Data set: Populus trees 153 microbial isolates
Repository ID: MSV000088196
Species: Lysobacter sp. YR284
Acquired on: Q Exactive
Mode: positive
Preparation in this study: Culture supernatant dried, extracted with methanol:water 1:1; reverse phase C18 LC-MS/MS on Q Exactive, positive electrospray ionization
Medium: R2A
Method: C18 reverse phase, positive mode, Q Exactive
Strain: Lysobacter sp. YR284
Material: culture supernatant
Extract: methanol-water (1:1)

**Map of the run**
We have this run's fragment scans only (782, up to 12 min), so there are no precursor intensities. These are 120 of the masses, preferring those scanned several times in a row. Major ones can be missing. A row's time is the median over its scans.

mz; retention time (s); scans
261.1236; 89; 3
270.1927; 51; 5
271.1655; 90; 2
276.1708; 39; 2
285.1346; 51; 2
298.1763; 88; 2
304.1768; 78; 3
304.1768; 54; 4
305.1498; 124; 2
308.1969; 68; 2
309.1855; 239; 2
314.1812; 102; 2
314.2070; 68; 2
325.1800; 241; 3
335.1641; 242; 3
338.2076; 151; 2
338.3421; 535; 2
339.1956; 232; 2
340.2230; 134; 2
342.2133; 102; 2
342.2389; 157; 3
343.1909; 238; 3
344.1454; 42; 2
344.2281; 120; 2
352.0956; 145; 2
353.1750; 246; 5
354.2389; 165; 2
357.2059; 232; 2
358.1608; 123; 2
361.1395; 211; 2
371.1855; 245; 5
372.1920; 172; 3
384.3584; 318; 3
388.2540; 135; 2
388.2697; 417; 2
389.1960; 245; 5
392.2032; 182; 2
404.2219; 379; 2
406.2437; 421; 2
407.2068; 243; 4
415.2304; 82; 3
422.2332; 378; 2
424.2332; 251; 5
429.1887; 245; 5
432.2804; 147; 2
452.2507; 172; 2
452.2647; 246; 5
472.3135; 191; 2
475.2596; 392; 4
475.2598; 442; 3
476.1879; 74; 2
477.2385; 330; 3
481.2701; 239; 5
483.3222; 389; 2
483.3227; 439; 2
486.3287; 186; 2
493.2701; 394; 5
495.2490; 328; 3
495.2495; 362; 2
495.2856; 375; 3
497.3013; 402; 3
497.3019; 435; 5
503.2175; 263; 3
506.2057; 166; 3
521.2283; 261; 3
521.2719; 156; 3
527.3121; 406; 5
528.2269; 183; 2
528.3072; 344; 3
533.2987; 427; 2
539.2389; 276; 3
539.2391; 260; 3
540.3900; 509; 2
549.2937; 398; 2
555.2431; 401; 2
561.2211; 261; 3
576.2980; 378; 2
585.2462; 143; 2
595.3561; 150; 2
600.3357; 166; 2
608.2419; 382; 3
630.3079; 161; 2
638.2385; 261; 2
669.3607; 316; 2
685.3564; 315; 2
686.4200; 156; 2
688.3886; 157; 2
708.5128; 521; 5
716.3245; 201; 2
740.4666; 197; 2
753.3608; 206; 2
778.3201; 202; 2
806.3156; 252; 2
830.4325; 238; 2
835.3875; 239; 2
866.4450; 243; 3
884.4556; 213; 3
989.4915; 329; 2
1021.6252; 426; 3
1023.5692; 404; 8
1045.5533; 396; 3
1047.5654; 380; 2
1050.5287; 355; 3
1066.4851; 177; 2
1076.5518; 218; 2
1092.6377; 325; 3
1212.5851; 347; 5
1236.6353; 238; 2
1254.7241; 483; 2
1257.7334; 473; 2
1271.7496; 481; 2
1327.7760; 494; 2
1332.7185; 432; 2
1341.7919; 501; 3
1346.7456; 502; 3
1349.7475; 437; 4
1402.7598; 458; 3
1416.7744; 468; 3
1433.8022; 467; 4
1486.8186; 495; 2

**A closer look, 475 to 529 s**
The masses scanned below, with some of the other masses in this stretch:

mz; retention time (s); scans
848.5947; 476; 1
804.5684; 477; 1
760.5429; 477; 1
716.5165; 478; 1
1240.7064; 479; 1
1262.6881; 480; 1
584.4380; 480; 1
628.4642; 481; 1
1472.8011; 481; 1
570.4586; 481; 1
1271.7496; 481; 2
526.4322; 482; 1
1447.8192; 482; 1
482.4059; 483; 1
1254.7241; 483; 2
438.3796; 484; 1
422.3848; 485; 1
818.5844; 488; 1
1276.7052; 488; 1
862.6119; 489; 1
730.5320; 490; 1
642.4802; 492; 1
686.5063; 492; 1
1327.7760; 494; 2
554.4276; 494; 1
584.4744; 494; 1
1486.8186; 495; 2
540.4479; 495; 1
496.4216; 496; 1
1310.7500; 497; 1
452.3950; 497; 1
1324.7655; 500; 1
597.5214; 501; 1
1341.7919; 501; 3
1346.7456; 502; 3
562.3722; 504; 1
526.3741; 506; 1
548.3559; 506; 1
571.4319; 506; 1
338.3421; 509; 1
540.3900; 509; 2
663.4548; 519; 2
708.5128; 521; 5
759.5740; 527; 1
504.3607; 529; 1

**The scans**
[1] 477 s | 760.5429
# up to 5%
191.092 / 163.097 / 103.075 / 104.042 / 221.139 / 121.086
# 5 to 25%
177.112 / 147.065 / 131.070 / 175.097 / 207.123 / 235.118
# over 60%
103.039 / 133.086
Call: C37H78NO14+; most likely C37H74O14 as [M+NH4]+. No structure assigned.
Peaks: 103.039 = C4H7O3+; 131.070 = C6H11O3+; 133.086 = C6H13O3+; 147.065 = C6H11O4+; 163.097 = C7H15O4+; 175.097 = C8H15O4+; 177.112 = C8H17O4+; 191.092 = C8H15O5+; 207.123 = C9H19O5+; 235.118 = C10H19O6+
Possible structures for C37H74O14 [M+NH4]+ (probability): 0.18 CCCCCCCCCCCCCOCCOCCOCCOCCOCCOCCOCCOCCOCCOCCOCCOCC(=O)O; 0.03 CCCCCCCCCCCCCOC(=O)COCCOCCOCCOCCOCCOCCOCCOCCOCCOCCOCCO (in silico); 0.79 none of these

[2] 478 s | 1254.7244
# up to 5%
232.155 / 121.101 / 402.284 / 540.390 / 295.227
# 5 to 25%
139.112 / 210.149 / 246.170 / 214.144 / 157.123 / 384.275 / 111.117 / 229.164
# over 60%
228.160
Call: Small ions: 157.123 C9H17O2+, 139.112 C9H15O+, 111.117 C8H15+.

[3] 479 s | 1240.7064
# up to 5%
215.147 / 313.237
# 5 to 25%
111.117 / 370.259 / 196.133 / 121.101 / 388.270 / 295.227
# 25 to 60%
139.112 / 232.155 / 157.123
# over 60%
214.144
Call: Small ions: 157.123 C9H17O2+, 139.112 C9H15O+, 121.101 C9H13+, 111.117 C8H15+.

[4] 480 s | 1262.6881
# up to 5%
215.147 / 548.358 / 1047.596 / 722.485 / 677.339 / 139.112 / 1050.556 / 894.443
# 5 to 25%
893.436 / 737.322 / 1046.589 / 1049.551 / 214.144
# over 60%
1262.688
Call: Small ions: 139.112 C9H15O+.

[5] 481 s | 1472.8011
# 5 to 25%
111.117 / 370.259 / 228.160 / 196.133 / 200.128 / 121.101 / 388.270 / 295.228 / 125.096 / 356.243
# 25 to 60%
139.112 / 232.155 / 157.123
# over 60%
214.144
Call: Small ions: 157.123 C9H17O2+, 139.112 C9H15O+, 125.096 C8H13O+, 121.101 C9H13+, 111.117 C8H15+.

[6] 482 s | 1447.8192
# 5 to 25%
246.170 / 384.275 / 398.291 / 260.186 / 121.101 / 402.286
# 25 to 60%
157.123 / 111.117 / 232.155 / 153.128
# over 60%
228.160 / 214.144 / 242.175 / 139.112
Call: Small ions: 157.123 C9H17O2+, 153.128 C10H17O+, 139.112 C9H15O+, 121.101 C9H13+, 111.117 C8H15+.

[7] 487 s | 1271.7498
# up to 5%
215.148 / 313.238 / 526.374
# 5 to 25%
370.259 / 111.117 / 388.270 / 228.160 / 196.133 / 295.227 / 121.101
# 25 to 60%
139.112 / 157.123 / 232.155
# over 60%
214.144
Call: Small ions: 157.123 C9H17O2+, 139.112 C9H15O+, 121.101 C9H13+, 111.117 C8H15+.

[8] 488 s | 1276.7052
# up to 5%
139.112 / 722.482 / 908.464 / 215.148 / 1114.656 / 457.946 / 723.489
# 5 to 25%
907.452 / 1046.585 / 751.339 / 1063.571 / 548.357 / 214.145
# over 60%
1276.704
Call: Losses from the precursor: C6H10O5 to 1114.656. Small ions: 139.112 C9H15O+.

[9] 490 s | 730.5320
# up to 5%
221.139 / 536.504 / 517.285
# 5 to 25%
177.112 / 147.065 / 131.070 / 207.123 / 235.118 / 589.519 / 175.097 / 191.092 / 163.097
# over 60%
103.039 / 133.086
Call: C36H76NO13+; most likely C36H72O13 as [M+NH4]+. No structure assigned.
Peaks: 103.039 = C4H7O3+; 131.070 = C6H11O3+; 133.086 = C6H13O3+; 147.065 = C6H11O4+; 163.097 = C7H15O4+; 175.097 = C8H15O4+; 177.112 = C8H17O4+; 191.092 = C8H15O5+; 207.123 = C9H19O5+; 221.139 = C10H21O5+; 235.118 = C10H19O6+; 517.285 = C22H45O13+; 536.504 = C34H66NO3+
Possible structures for C36H72O13 [M+NH4]+ (probability): 0.34 CCCCCCCCCCCCCCOCCOCCOCCOCCOCCOCCOCCOCCOCCOCCOCC(=O)O; 0.16 CCCCCCCCCCOCCOCCOCCOCCOCCOCCOCCOCCOCCOCCOCC(=O)OC(C)(C)C; 0.03 CCCCCCCCCCCCCCOC(=O)COCCOCCOCCOCCOCCOCCOCCOCCOCCOCCO (in silico); 0.47 none of these

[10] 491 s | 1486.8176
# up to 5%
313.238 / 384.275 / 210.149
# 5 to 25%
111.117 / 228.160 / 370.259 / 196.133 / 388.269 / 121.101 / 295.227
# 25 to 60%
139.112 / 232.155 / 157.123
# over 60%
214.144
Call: Small ions: 157.123 C9H17O2+, 139.112 C9H15O+, 121.101 C9H13+, 111.117 C8H15+.

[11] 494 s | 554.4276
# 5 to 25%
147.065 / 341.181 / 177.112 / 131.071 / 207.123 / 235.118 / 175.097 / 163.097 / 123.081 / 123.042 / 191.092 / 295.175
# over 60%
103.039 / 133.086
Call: C28H60NO9+; most likely C28H56O9 as [M+NH4]+. No structure assigned. Likely class: Carboxylic acids and derivatives.
Peaks: 103.039 = C4H7O3+; 123.081 = C8H11O+; 131.071 = C6H11O3+; 133.086 = C6H13O3+; 147.065 = C6H11O4+; 163.097 = C7H15O4+; 175.097 = C8H15O4+; 177.112 = C8H17O4+; 191.092 = C8H15O5+; 207.123 = C9H19O5+; 235.118 = C10H19O6+; 295.175 = C13H27O7+; 341.181 = C14H29O9+

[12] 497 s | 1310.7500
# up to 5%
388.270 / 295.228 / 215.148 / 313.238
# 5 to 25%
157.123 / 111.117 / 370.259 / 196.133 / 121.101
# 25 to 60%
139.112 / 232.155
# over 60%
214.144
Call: Small ions: 157.123 C9H17O2+, 139.112 C9H15O+, 121.101 C9H13+, 111.117 C8H15+.

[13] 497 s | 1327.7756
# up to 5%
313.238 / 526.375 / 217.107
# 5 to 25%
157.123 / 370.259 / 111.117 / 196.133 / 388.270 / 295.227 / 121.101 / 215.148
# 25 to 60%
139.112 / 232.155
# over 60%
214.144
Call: Small ions: 157.123 C9H17O2+, 139.112 C9H15O+, 121.101 C9H13+, 111.117 C8H15+.

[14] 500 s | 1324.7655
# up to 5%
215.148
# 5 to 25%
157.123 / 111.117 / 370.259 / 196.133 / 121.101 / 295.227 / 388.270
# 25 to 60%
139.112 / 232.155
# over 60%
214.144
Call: Small ions: 157.123 C9H17O2+, 139.112 C9H15O+, 121.101 C9H13+, 111.117 C8H15+.

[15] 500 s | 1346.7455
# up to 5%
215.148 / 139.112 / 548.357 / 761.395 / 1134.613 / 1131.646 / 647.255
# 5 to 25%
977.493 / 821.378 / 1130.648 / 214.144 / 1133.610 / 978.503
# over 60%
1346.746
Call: Small ions: 139.112 C9H15O+.

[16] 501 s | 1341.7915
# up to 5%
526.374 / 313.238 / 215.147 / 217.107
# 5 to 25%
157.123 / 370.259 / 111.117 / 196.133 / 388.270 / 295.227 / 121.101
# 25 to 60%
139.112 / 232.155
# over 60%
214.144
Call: Small ions: 157.123 C9H17O2+, 139.112 C9H15O+, 121.101 C9H13+, 111.117 C8H15+.

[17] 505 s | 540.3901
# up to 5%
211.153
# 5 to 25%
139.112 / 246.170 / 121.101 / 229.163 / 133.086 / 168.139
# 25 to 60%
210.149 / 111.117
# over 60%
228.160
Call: Ion formula probably C30H54NO7+.
Peaks: 111.117 = C8H15+; 121.101 = C9H13+; 139.112 = C9H15O+; 168.139 = C10H18NO+; 210.149 = C12H20NO2+; 228.160 = C12H22NO3+; 246.170 = C12H24NO4+

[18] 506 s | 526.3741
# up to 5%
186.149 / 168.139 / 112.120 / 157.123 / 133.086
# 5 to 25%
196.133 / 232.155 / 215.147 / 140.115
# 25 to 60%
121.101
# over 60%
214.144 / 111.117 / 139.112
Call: Ion formula C29H52NO7+; adduct and structure open. This ion alone may not settle the call.
Peaks: 111.117 = C8H15+; 121.101 = C9H13+; 139.112 = C9H15O+; 157.123 = C9H17O2+; 168.139 = C10H18NO+; 186.149 = C10H20NO2+; 196.133 = C11H18NO2+; 214.144 = C11H20NO3+; 232.155 = C11H22NO4+

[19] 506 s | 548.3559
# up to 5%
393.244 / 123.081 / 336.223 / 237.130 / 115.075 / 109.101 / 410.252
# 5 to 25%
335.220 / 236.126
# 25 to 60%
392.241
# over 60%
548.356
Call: C29H51NNaO7+; most likely C29H51NO7 as [M+Na]+. No structure assigned.
Peaks: 123.081 = C8H11O+; 236.126 = C11H19NNaO3+; 335.220 = C18H32NaO4+; 392.241 = C20H35NNaO5+; 548.356 = C29H51NNaO7+ precursor

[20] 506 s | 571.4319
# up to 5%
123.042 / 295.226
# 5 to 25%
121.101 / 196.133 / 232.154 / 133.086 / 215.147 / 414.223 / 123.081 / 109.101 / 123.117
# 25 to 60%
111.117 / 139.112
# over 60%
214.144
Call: Ion formula probably C31H59N2O7+.
Peaks: 109.101 = C8H13+; 111.117 = C8H15+; 121.101 = C9H13+; 123.081 = C8H11O+; 123.117 = C9H15+; 139.112 = C9H15O+; 196.133 = C11H18NO2+; 214.144 = C11H20NO3+; 232.154 = C11H22NO4+; 295.226 = C18H31O3+

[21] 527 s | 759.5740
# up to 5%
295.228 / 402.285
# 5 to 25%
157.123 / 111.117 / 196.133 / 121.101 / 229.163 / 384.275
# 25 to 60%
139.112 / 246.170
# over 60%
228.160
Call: Small ions: 157.123 C9H17O2+, 139.112 C9H15O+, 121.101 C9H13+, 111.117 C8H15+. Ranked ion formulas (unconfirmed): C41H79N2O10+ 0.43.

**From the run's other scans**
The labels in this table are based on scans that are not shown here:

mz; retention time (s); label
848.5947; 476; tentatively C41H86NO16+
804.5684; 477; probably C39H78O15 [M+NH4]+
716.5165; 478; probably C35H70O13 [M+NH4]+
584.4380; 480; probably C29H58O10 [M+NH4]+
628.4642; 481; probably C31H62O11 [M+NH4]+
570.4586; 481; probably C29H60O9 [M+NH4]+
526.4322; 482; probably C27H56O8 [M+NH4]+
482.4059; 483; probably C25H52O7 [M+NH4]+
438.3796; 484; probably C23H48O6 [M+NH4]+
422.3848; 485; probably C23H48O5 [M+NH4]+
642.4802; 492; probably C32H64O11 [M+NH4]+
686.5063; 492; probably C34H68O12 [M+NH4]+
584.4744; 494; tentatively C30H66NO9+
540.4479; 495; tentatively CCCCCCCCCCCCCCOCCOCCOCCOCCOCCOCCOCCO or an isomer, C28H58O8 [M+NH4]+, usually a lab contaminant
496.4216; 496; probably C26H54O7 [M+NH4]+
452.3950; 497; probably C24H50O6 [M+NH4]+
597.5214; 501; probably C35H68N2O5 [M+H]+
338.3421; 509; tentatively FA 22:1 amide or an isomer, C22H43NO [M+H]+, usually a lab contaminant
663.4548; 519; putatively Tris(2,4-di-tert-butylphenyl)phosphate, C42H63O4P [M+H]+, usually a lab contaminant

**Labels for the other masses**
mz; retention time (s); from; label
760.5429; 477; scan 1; probably C37H74O14 [M+NH4]+
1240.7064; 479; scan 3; no label
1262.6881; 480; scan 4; no label
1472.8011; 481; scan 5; no label
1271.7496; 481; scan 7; no label
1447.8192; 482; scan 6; no label
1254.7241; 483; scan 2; no label
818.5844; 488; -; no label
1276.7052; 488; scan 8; no label
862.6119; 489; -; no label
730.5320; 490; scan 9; probably C36H72O13 [M+NH4]+
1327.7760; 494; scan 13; no label
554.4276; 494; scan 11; probably C28H56O9 [M+NH4]+
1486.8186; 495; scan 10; no label
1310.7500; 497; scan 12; no label
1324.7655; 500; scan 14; no label
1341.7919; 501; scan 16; no label
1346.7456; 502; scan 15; no label
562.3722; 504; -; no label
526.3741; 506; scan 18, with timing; probably [M+H]+ of the molecule that gives 548.3559 (C29H51NO7)
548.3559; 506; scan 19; probably C29H51NO7 [M+Na]+
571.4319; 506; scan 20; tentatively C31H59N2O7+
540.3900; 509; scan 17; tentatively C30H54NO7+
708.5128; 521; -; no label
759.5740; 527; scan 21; no label
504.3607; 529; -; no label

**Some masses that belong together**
- At 506 s, 2 masses probably come from one molecule, C29H51NO7: 548.3559 [M+Na]+ and 526.3741 [M+H]+.